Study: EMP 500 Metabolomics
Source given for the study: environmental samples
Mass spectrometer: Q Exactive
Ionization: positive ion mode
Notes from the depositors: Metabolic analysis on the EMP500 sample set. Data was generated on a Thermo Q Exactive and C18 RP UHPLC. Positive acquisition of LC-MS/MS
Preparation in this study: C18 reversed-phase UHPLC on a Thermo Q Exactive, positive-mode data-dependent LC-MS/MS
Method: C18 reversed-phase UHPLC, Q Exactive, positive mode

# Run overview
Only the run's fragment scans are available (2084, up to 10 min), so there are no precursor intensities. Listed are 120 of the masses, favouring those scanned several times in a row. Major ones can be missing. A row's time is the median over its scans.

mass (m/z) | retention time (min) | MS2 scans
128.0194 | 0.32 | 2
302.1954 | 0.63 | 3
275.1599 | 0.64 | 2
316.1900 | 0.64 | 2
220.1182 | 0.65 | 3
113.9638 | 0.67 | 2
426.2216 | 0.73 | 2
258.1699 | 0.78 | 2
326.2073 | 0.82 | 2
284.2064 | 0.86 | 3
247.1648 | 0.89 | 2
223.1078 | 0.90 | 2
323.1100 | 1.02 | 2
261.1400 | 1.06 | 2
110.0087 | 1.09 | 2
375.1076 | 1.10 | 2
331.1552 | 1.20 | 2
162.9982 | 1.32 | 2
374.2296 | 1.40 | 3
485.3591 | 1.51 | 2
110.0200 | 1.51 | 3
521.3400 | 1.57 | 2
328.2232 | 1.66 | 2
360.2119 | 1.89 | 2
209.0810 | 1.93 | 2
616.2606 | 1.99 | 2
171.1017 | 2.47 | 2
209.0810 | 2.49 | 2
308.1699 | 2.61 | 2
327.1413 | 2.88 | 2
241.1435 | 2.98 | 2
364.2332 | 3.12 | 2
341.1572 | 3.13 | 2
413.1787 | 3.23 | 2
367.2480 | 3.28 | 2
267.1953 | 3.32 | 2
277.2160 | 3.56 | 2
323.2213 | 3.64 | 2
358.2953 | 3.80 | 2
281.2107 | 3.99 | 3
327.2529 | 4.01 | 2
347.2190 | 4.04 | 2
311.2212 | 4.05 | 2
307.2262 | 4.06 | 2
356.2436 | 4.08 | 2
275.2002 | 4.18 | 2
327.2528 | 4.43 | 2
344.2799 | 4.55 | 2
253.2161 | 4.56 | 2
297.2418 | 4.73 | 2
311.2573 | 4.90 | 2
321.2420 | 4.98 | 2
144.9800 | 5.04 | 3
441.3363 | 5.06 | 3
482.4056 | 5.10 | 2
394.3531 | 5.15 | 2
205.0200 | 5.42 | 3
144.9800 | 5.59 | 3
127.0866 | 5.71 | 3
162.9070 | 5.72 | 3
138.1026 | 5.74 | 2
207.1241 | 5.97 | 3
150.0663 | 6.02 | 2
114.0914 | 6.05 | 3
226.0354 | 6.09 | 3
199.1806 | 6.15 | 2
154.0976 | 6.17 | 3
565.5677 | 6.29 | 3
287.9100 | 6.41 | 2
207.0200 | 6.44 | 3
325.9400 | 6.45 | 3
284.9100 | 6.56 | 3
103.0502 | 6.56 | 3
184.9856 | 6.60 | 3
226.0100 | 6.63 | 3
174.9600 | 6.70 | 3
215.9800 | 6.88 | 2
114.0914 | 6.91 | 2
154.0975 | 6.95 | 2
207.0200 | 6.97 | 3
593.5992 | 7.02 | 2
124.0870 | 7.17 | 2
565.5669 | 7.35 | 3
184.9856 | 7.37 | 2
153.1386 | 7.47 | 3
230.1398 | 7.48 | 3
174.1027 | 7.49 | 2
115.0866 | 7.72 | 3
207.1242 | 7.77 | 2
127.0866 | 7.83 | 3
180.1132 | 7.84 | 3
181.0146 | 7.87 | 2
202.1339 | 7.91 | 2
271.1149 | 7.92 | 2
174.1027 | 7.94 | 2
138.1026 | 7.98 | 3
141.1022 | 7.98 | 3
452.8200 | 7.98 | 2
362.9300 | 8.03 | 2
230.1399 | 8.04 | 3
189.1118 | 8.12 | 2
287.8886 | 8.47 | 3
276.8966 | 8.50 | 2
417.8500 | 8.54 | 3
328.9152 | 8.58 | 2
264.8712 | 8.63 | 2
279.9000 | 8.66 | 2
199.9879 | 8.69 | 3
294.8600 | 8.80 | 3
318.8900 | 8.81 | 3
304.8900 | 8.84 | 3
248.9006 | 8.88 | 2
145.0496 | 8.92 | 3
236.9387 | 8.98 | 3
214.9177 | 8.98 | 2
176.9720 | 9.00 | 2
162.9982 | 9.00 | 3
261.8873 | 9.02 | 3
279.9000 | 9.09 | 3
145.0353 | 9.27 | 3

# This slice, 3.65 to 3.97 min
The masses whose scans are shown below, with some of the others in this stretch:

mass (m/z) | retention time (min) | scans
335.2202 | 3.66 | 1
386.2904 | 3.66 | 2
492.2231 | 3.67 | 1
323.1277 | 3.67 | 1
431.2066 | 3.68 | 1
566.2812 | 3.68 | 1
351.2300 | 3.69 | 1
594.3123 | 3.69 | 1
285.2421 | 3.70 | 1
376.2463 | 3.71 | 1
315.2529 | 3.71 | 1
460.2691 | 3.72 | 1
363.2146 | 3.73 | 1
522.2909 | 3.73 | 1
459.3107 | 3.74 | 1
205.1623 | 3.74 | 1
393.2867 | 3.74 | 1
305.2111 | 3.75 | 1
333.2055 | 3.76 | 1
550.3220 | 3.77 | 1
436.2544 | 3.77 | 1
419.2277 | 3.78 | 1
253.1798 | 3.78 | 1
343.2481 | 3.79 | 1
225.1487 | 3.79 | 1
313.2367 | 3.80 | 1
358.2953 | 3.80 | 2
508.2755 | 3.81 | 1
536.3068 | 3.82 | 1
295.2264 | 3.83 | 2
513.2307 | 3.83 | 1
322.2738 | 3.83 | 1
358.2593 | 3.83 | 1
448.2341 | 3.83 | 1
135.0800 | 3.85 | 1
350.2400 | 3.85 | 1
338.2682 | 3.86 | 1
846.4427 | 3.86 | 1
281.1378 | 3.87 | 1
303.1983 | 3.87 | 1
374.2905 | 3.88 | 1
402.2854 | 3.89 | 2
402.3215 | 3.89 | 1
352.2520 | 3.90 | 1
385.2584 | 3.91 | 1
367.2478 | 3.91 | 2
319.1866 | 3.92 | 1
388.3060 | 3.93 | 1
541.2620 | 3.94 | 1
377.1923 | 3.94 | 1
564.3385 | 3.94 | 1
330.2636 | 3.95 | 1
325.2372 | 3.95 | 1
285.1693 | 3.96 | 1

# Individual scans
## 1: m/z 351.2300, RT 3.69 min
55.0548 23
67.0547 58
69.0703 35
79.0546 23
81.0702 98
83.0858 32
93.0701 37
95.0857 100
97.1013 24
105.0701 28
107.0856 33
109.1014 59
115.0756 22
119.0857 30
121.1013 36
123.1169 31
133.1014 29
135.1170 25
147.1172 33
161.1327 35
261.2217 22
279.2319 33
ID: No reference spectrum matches. Formula candidates: C24H31O2+, score 0.35. Small ions: 161.1327 C12H17+, 147.1172 C11H15+, 135.1170 C10H15+, 133.1014 C10H13+, 123.1169 C9H15+, 121.1013 C9H13+, 119.0857 C9H11+, 109.1014 C8H13+, 107.0856 C8H11+, 105.0701 C8H9+, 97.1013 C7H13+, 95.0857 C7H11+, 93.0701 C7H9+, 83.0858 C6H11+, 81.0702 C6H9+, 79.0546 C6H7+, 69.0703 C5H9+, 67.0547 C5H7+, 55.0548 C4H7+.

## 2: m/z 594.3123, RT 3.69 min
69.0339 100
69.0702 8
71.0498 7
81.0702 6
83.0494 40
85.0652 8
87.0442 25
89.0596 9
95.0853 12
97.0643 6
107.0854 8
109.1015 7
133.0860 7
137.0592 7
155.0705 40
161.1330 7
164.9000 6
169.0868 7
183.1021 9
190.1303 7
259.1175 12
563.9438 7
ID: Best ion formula, uncertain: C27H48NO13+. Confidence 0.57.
Candidates for C27H44O13 [M+NH4]+, with the chance of each:
- CCC1CCCC(OC2OC(CO)C(O)C3OC(C(=O)O)CCC4CC4OC23)C1OC1OC(C)C(O)C(O)C1O, p=10%
- CCC1CCCC(OC2OC(CO)C(O)C3OC(C(=O)O)CCC4(CC4)OC23)C1OC1OC(C)C(O)C(O)C1O, p=7%
- CC1CCCC(OC2OC(CO)C(O)C3OC(C(=O)O)CCCC4(CC4)OC23)C1OC1OC(C)C(O)C(O)C1O, p=7%
- CCC1CCCC(OC2OC(CO)C(O)C3OC(C(=O)O)CC4(CC4)COC23)C1OC1OC(C)C(O)C(O)C1O, p=6%
- CCC1CCCC(OC2OC(CO)C(O)C3OC(C(=O)O)CC4CC4COC23)C1OC1OC(C)C(O)C(O)C1O, p=5%
- not listed, p=65%
Fragment ions:
- 69.0339: C4H5O+
- 69.0702: C5H9+
- 71.0498: C4H7O+
- 81.0702: C6H9+
- 83.0494: C5H7O+
- 85.0652: C5H9O+
- 87.0442: C4H7O2+
- 89.0596: C4H9O2+
- 95.0853: C7H11+
- 97.0643: C6H9O+
- 107.0854: C8H11+
- 109.1015: C8H13+
- 133.0860: C6H13O3+
- 137.0592: C8H9O2+
- 155.0705: C8H11O3+
- 161.1330: C12H17+
- 169.0868: C9H13O3+
- 183.1021: C10H15O3+
- 259.1175: C12H19O6+

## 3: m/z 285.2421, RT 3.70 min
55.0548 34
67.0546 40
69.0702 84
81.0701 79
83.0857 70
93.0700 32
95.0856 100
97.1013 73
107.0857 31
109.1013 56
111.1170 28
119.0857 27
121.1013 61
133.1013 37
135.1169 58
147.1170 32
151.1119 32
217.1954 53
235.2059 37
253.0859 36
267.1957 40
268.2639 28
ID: Composition C17H33O3+; not identified further. Confidence 1.00. Class: Fatty Acyls.
Fragment ions:
- 55.0548: C4H7+
- 67.0546: C5H7+
- 69.0702: C5H9+
- 81.0701: C6H9+
- 83.0857: C6H11+
- 93.0700: C7H9+
- 95.0856: C7H11+ loss of C10H22O3
- 97.1013: C7H13+ loss of C10H20O3
- 107.0857: C8H11+
- 109.1013: C8H13+ loss of C9H20O3
- 111.1170: C8H15+ loss of C9H18O3
- 119.0857: C9H11+
- 121.1013: C9H13+
- 133.1013: C10H13+
- 135.1169: C10H15+
- 147.1170: C11H15+
- 151.1119: C10H15O+
- 217.1954: C16H25+
- 235.2059: C16H27O+

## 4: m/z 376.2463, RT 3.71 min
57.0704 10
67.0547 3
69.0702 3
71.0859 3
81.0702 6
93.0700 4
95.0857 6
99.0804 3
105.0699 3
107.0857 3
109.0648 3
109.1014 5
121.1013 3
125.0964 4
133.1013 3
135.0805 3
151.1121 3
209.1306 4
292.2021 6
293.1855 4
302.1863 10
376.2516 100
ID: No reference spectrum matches. Formula candidates: C22H34NO4+, score 0.29. Small ions: 133.1013 C10H13+, 121.1013 C9H13+, 109.1014 C8H13+, 107.0857 C8H11+, 105.0699 C8H9+, 95.0857 C7H11+, 93.0700 C7H9+, 81.0702 C6H9+, 71.0859 C5H11+, 69.0702 C5H9+, 67.0547 C5H7+, 57.0704 C4H9+.

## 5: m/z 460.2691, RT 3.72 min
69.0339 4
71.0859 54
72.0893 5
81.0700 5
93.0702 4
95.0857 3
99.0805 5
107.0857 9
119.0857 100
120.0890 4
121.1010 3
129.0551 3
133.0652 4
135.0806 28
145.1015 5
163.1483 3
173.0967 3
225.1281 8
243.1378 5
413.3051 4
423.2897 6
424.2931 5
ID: Composition C26H38NO6+; not identified further. This scan alone may not settle the call. Confidence 0.94.
Fragment ions:
- 71.0859: C5H11+
- 81.0700: C6H9+
- 99.0805: C6H11O+
- 107.0857: C8H11+
- 119.0857: C9H11+
- 135.0806: C9H11O+
- 145.1015: C11H13+
- 225.1281: C16H17O+
- 243.1378: C16H19O2+

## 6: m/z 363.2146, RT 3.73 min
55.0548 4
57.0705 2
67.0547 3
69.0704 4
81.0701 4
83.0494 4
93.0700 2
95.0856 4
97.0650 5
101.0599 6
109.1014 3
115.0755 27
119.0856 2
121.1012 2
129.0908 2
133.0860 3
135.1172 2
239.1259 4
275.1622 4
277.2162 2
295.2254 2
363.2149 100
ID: Best ion formula, uncertain: C21H31O5+. This scan alone may not settle the call. Confidence 0.73.
Fragment ions:
- 55.0548: C4H7+
- 57.0705: C4H9+
- 67.0547: C5H7+
- 69.0704: C5H9+
- 81.0701: C6H9+
- 83.0494: C5H7O+
- 93.0700: C7H9+
- 95.0856: C7H11+
- 97.0650: C6H9O+
- 101.0599: C5H9O2+
- 109.1014: C8H13+
- 115.0755: C6H11O2+
- 119.0856: C9H11+
- 121.1012: C9H13+
- 129.0908: C7H13O2+
- 135.1172: C10H15+
- 277.2162: C18H29O2+ loss of C3H2O3
- 363.2149: precursor

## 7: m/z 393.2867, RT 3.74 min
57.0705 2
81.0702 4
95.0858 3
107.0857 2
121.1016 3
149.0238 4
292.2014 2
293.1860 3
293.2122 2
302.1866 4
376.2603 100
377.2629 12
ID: Tentatively CC(C)(C)C(=O)Nc1cc(NC(=O)C(C)(C)C)cc(NC(=O)C(C)(C)C)c1 (C21H33N3O3, [M+NH4]+). Confidence 0.53. Class: Benzene and substituted derivatives.
Candidates for C21H33N3O3 [M+NH4]+, with the chance of each:
- CC(C)(C)C(=O)Nc1cc(NC(=O)C(C)(C)C)cc(NC(=O)C(C)(C)C)c1, p=53%
- not listed, p=47%
Fragment ions:
- 149.0238: C8H5O3+
- 376.2603: C21H34N3O3+ loss of NH3

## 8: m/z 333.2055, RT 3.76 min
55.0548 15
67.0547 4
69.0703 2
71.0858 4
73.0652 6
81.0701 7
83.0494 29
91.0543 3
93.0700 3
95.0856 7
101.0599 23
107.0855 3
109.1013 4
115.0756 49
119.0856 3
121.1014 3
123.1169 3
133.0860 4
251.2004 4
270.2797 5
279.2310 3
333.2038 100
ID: Likely formula C18H30O4 ([M+Na]+, ion C18H30NaO4+). This scan alone may not settle the call. Confidence 0.76.
Fragment ions:
- 55.0548: C4H7+
- 67.0547: C5H7+
- 69.0703: C5H9+
- 71.0858: C5H11+
- 73.0652: C4H9O+
- 81.0701: C6H9+
- 83.0494: C5H7O+
- 91.0543: C7H7+
- 93.0700: C7H9+
- 95.0856: C7H11+
- 101.0599: C5H9O2+
- 107.0855: C8H11+
- 109.1013: C8H13+
- 115.0756: C6H11O2+
- 119.0856: C9H11+
- 121.1014: C9H13+
- 123.1169: C9H15+
- 251.2004: C16H27O2+ loss of C2H3NaO2
- 333.2038: precursor

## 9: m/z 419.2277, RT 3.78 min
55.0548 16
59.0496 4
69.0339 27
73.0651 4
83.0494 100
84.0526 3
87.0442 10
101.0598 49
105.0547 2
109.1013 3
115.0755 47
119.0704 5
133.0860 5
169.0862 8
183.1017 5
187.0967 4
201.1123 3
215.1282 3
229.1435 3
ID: Likely formula C20H34O9 ([M+H]+, ion C20H35O9+). Confidence 0.82.
Fragment ions:
- 55.0548: C4H7+
- 59.0496: C3H7O+
- 69.0339: C4H5O+
- 73.0651: C4H9O+
- 83.0494: C5H7O+
- 87.0442: C4H7O2+
- 101.0598: C5H9O2+
- 115.0755: C6H11O2+
- 119.0704: C5H11O3+
- 133.0860: C6H13O3+
- 169.0862: C9H13O3+
- 183.1017: C10H15O3+

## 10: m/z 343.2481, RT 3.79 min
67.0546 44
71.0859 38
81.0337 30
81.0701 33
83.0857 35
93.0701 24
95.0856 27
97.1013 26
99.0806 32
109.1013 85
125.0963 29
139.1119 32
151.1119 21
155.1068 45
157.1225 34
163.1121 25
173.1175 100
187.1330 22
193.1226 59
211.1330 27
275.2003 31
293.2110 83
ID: Tentatively the lipid FA 18:2;O3 methyl ester (C19H34O5, [M+H]+). Confidence 0.51.
Fragment ions:
- 67.0546: C5H7+
- 71.0859: C5H11+
- 81.0337: C5H5O+
- 81.0701: C6H9+
- 83.0857: C6H11+
- 93.0701: C7H9+
- 95.0856: C7H11+
- 97.1013: C7H13+
- 99.0806: C6H11O+
- 109.1013: C8H13+
- 125.0963: C8H13O+
- 139.1119: C9H15O+
- 151.1119: C10H15O+ loss of C9H20O4
- 155.1068: C9H15O2+ loss of C10H20O3
- 157.1225: C9H17O2+ loss of C10H18O3
- 163.1121: C11H15O+
- 173.1175: C9H17O3+ loss of C10H18O2
- 187.1330: C10H19O3+ loss of C9H16O2
- 211.1330: C12H19O3+ loss of C7H16O2
- 275.2003: C18H27O2+
- 293.2110: C18H29O3+

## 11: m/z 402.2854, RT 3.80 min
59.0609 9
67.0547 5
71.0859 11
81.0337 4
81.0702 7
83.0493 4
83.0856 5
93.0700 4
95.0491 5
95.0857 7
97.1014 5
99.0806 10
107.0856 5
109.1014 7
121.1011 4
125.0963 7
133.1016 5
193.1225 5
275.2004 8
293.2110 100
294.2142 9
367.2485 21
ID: Tentatively the lipid MG 18:3;O2 (C21H36O6, [M+NH4]+). Confidence 0.50.
Fragment ions:
- 67.0547: C5H7+
- 71.0859: C5H11+
- 81.0702: C6H9+
- 83.0856: C6H11+
- 95.0491: C6H7O+
- 95.0857: C7H11+
- 97.1014: C7H13+
- 99.0806: C6H11O+
- 107.0856: C8H11+
- 109.1014: C8H13+
- 125.0963: C8H13O+
- 133.1016: C10H13+
- 193.1225: C12H17O2+
- 275.2004: C18H27O2+
- 293.2110: C18H29O3+
- 367.2485: C21H35O5+ loss of H2O + NH3

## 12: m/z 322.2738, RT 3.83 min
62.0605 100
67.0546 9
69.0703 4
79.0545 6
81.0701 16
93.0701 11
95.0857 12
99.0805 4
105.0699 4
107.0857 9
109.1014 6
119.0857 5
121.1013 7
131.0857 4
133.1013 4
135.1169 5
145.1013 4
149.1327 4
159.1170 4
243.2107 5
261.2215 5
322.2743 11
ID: Tentatively the lipid NAE 18:3 (C20H35NO2, [M+H]+). Confidence 0.96.
Fragment ions:
- 62.0605: C2H8NO+
- 67.0546: C5H7+
- 69.0703: C5H9+
- 79.0545: C6H7+
- 81.0701: C6H9+
- 93.0701: C7H9+
- 95.0857: C7H11+
- 107.0857: C8H11+
- 109.1014: C8H13+
- 119.0857: C9H11+
- 121.1013: C9H13+
- 131.0857: C10H11+
- 135.1169: C10H15+ loss of C10H21NO2
- 145.1013: C11H13+
- 243.2107: C18H27+
- 261.2215: C18H29O+ loss of C2H7NO
- 322.2743: precursor

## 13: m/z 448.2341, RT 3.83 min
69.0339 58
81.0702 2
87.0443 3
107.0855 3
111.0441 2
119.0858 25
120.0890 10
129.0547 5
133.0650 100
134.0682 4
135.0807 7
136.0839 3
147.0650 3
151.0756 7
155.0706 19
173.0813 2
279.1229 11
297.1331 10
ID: Likely formula C24H30O7 ([M+NH4]+, ion C24H34NO7+). This scan alone may not settle the call. Confidence 0.71.
Fragment ions:
- 69.0339: C4H5O+
- 119.0858: C9H11+
- 129.0547: C6H9O3+
- 133.0650: C9H9O+
- 135.0807: C9H11O+
- 151.0756: C9H11O2+
- 155.0706: C8H11O3+
- 279.1229: C15H19O5+ loss of C9H15NO2
- 297.1331: C15H21O6+ loss of C9H13NO

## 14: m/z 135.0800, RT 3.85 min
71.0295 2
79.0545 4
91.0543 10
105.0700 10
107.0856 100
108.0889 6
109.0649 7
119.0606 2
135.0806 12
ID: Likely formula C9H10O ([M+H]+, ion C9H11O+). Confidence 0.88.
Candidates for C9H10O [M+H]+, with the chance of each:
- 3,4-Dimethylbenzaldehyde, Cc1ccc(C=O)cc1C, p=15%
- 2,4-Dimethylbenzaldehyde, Cc1ccc(C=O)c(C)c1, p=7%
- 3,5-Dimethylbenzaldehyde, Cc1cc(C)cc(C=O)c1, p=4%
- not listed, p=74%
Fragment ions:
- 91.0543: C7H7+ loss of C2H4O
- 105.0700: C8H9+ loss of CH2O
- 107.0856: C8H11+ loss of CO
- 109.0649: C7H9O+ loss of C2H2
- 135.0806: precursor

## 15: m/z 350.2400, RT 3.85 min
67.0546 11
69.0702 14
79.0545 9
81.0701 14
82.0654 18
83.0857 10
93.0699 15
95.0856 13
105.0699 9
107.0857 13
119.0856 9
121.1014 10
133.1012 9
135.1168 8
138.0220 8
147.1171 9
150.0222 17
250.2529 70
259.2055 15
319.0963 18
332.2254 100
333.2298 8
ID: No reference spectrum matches. No confident formula. Small ions: 147.1171 C11H15+, 135.1168 C10H15+, 133.1012 C10H13+, 121.1014 C9H13+, 119.0856 C9H11+, 107.0857 C8H11+, 105.0699 C8H9+, 95.0856 C7H11+, 93.0699 C7H9+, 83.0857 C6H11+, 82.0654 C5H8N+, 81.0701 C6H9+, 79.0545 C6H7+, 69.0702 C5H9+, 67.0546 C5H7+.

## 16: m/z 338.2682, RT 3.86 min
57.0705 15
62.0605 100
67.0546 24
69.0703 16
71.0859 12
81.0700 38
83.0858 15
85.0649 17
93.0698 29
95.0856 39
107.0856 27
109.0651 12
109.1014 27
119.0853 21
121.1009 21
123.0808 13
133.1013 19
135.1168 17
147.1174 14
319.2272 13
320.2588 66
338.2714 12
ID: Tentatively the lipid NAE 18:3;O (C20H35NO3, [M+H]+). Confidence 0.54.
Fragment ions:
- 57.0705: C4H9+
- 62.0605: C2H8NO+
- 67.0546: C5H7+
- 69.0703: C5H9+
- 71.0859: C5H11+
- 81.0700: C6H9+
- 83.0858: C6H11+
- 85.0649: C5H9O+
- 93.0698: C7H9+
- 95.0856: C7H11+
- 107.0856: C8H11+
- 109.0651: C7H9O+
- 109.1014: C8H13+
- 119.0853: C9H11+
- 121.1009: C9H13+
- 123.0808: C8H11O+
- 133.1013: C10H13+
- 135.1168: C10H15+
- 147.1174: C11H15+ loss of C9H21NO3
- 320.2588: C20H34NO2+ loss of H2O
- 338.2714: precursor

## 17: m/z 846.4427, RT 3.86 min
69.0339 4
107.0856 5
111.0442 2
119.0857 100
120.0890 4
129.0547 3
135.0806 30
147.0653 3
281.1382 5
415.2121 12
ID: Best ion formula, uncertain: C48H64NO12+. This ion alone may not settle the call. Confidence 0.69.
Fragment ions:
- 107.0856: C8H11+
- 119.0857: C9H11+
- 135.0806: C9H11O+
- 281.1382: C15H21O5+
- 415.2121: C24H31O6+

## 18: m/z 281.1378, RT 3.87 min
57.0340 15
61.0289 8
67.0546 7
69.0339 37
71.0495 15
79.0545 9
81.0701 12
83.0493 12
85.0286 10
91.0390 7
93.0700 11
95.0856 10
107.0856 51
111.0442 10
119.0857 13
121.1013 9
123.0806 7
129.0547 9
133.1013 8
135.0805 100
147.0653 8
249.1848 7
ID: Composition C15H21O5+; not identified further. This scan alone may not settle the call. Confidence 0.97.
Fragment ions:
- 57.0340: C3H5O+
- 61.0289: C2H5O2+
- 67.0546: C5H7+
- 69.0339: C4H5O+
- 71.0495: C4H7O+
- 79.0545: C6H7+
- 81.0701: C6H9+
- 83.0493: C5H7O+ loss of C10H14O4
- 85.0286: C4H5O2+ loss of C11H16O3
- 91.0390: C3H7O3+ loss of C12H14O2
- 93.0700: C7H9+ loss of C8H12O5
- 95.0856: C7H11+ loss of C8H10O5
- 107.0856: C8H11+ loss of C7H10O5
- 111.0442: C6H7O2+ loss of C9H14O3
- 119.0857: C9H11+ loss of C6H10O5
- 121.1013: C9H13+ loss of C6H8O5
- 123.0806: C8H11O+ loss of C7H10O4
- 129.0547: C6H9O3+ loss of C9H12O2
- 133.1013: C10H13+ loss of C5H8O5
- 135.0805: C9H11O+ loss of C6H10O4
- 147.0653: C6H11O4+ loss of C9H10O

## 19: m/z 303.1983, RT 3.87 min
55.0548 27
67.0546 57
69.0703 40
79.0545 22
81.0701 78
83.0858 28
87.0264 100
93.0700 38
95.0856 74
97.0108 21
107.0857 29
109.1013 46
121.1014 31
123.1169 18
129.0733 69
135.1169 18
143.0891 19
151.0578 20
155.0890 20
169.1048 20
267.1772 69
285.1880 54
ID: Best ion formula, uncertain: C19H27O3+. Confidence 0.72.
Fragment ions:
- 55.0548: C4H7+
- 67.0546: C5H7+
- 69.0703: C5H9+
- 79.0545: C6H7+
- 81.0701: C6H9+
- 83.0858: C6H11+
- 93.0700: C7H9+
- 95.0856: C7H11+
- 107.0857: C8H11+ loss of C11H16O3
- 109.1013: C8H13+ loss of C11H14O3
- 121.1014: C9H13+ loss of C10H14O3
- 123.1169: C9H15+ loss of C10H12O3
- 135.1169: C10H15+ loss of C9H12O3

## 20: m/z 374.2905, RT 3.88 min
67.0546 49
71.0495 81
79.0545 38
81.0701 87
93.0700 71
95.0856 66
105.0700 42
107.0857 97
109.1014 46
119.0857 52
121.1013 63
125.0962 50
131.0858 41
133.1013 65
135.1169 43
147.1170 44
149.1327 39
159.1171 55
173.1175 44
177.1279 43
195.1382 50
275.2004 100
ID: Likely formula C20H36O5 ([M+NH4]+, ion C20H40NO5+). Confidence 0.84.
Fragment ions:
- 67.0546: C5H7+
- 71.0495: C4H7O+
- 79.0545: C6H7+
- 81.0701: C6H9+
- 93.0700: C7H9+
- 95.0856: C7H11+
- 105.0700: C8H9+
- 107.0857: C8H11+
- 109.1014: C8H13+
- 119.0857: C9H11+
- 121.1013: C9H13+
- 125.0962: C8H13O+
- 131.0858: C10H11+
- 133.1013: C10H13+
- 135.1169: C10H15+
- 147.1170: C11H15+
- 149.1327: C11H17+
- 159.1171: C12H15+
- 173.1175: C9H17O3+
- 177.1279: C12H17O+
- 195.1382: C12H19O2+
- 275.2004: C18H27O2+

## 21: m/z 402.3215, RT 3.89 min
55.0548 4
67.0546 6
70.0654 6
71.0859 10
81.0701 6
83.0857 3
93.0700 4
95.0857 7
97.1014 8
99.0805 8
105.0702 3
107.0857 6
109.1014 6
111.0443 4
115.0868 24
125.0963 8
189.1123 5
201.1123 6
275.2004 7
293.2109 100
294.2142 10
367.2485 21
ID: Best ion formula, uncertain: C22H44NO5+. This scan alone may not settle the call. Some main peaks are unassigned, so the spectrum may be mixed.

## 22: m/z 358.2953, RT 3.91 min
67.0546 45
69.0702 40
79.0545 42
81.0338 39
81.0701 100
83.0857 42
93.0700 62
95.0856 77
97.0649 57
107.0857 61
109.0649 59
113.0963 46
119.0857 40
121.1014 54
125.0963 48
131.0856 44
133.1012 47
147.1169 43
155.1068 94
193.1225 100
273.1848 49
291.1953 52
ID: Likely formula C20H36O4 ([M+NH4]+, ion C20H40NO4+). Confidence 0.84.
Fragment ions:
- 67.0546: C5H7+
- 69.0702: C5H9+
- 79.0545: C6H7+
- 81.0338: C5H5O+
- 81.0701: C6H9+
- 83.0857: C6H11+
- 93.0700: C7H9+
- 95.0856: C7H11+
- 97.0649: C6H9O+
- 107.0857: C8H11+
- 109.0649: C7H9O+
- 113.0963: C7H13O+
- 119.0857: C9H11+
- 121.1014: C9H13+
- 125.0963: C8H13O+
- 131.0856: C10H11+
- 133.1012: C10H13+
- 147.1169: C11H15+
- 155.1068: C9H15O2+
- 193.1225: C12H17O2+

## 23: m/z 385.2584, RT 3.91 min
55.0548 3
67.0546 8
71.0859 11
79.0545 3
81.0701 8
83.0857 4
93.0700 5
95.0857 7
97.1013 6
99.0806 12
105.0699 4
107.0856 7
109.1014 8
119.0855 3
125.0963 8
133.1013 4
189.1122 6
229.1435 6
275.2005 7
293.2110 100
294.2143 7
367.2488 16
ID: Comes out with scan 11, and together they fit one molecule, C21H36O6, as [M+NH4]+ there and [M+H]+ here. Tentatively the lipid MG 18:3;O2 (C21H36O6, [M+H]+). Confidence 0.59.
Fragment ions:
- 67.0546: C5H7+
- 71.0859: C5H11+
- 81.0701: C6H9+
- 93.0700: C7H9+
- 95.0857: C7H11+
- 97.1013: C7H13+
- 99.0806: C6H11O+
- 107.0856: C8H11+
- 109.1014: C8H13+
- 125.0963: C8H13O+
- 133.1013: C10H13+
- 189.1122: C9H17O4+ loss of C12H20O2
- 229.1435: C12H21O4+ loss of C9H16O2
- 275.2005: C18H27O2+
- 293.2110: C18H29O3+ loss of C3H8O3
- 367.2488: C21H35O5+ loss of H2O

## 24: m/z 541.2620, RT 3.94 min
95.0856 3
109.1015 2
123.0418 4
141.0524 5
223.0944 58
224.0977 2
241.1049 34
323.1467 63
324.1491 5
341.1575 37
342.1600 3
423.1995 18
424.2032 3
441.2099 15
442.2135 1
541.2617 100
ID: Likely formula C25H42O11 ([M+Na]+, ion C25H42NaO11+). Confidence 0.88. Class: Carboxylic acids and derivatives.
Fragment ions:
- 95.0856: C7H11+
- 123.0418: C5H8NaO2+
- 141.0524: C5H10NaO3+
- 223.0944: C10H16NaO4+
- 241.1049: C10H18NaO5+
- 323.1467: C15H24NaO6+
- 341.1575: C15H26NaO7+
- 541.2617: precursor

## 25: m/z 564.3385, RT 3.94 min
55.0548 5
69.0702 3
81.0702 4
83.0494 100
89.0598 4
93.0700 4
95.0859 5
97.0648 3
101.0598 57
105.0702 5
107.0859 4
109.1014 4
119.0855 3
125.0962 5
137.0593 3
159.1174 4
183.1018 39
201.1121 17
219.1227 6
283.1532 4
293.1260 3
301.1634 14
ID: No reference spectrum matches. Formula candidates: C27H50NO11+, score 0.34.

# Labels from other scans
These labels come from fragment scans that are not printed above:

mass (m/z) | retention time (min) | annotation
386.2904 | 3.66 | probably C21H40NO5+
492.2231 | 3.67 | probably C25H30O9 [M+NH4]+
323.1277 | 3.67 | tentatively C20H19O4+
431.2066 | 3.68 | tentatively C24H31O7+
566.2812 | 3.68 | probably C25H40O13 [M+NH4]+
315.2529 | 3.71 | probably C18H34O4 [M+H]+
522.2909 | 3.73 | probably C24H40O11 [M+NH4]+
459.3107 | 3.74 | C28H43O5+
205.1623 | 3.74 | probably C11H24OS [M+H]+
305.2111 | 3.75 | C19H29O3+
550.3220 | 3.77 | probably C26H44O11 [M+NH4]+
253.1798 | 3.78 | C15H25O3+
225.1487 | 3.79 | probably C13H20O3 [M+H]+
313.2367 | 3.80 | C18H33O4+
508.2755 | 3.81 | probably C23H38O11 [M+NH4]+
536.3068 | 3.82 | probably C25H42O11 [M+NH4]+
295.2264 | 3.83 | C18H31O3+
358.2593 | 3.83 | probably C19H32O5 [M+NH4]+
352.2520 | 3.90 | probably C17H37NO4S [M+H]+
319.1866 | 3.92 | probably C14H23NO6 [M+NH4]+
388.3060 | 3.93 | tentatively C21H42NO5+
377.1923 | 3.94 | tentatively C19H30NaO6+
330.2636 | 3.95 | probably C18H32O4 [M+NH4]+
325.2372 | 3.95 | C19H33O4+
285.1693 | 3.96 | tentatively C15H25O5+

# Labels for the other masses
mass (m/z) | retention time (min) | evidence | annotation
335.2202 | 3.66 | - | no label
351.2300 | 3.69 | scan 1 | no label
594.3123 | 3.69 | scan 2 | tentatively C27H48NO13+
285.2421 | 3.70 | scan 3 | C17H33O3+
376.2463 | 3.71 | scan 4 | no label
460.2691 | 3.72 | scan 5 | probably C26H38NO6+
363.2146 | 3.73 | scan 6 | tentatively C21H31O5+
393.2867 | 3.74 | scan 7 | tentatively CC(C)(C)C(=O)Nc1cc(NC(=O)C(C)(C)C)cc(NC(=O)C(C)(C)C)c1, C21H33N3O3 [M+NH4]+, usually a lab contaminant
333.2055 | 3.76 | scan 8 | probably C18H30O4 [M+Na]+
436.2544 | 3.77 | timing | probably [M+NH4]+ of the molecule that gives 419.2277 (C20H34O9)
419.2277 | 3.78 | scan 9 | probably C20H34O9 [M+H]+
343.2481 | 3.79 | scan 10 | tentatively FA 18:2;O3 methyl ester, C19H34O5 [M+H]+
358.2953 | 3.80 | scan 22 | probably C20H36O4 [M+NH4]+
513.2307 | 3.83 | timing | probably [M+Na]+ of the molecule that gives 508.2755 (C23H38O11)
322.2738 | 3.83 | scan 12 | tentatively NAE 18:3, C20H35NO2 [M+H]+
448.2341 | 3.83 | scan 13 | probably C24H30O7 [M+NH4]+
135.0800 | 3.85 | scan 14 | probably C9H10O [M+H]+
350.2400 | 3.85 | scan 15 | no label
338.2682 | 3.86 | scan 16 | tentatively NAE 18:3;O, C20H35NO3 [M+H]+
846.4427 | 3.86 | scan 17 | tentatively C48H64NO12+
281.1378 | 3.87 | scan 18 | probably C15H21O5+
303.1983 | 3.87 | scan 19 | tentatively C19H27O3+
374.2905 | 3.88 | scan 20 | probably C20H36O5 [M+NH4]+
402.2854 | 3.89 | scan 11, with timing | probably [M+NH4]+ of the molecule that gives 385.2584 (tentatively MG 18:3;O2)
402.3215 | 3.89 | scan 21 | tentatively C22H44NO5+ (the spectrum may be mixed)
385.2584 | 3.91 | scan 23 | tentatively MG 18:3;O2, C21H36O6 [M+H]+
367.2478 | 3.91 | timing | probably [M+H-H2O]+ of the molecule that gives 385.2584 (tentatively MG 18:3;O2)
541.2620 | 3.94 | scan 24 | probably C25H42O11 [M+Na]+
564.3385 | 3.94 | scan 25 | no label

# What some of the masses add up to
- At 3.78 min, 2 masses probably come from one molecule, C20H34O9: 419.2277 [M+H]+ and 436.2544 [M+NH4]+.
- At 3.81 min, 2 masses probably come from one molecule, C23H38O11: 508.2755 [M+NH4]+ and 513.2307 [M+Na]+.
- At 3.91 min, 3 masses probably come from one molecule, tentatively MG 18:3;O2 (C21H36O6): 385.2584 [M+H]+, 402.2854 [M+NH4]+ and 367.2478 [M+H-H2O]+.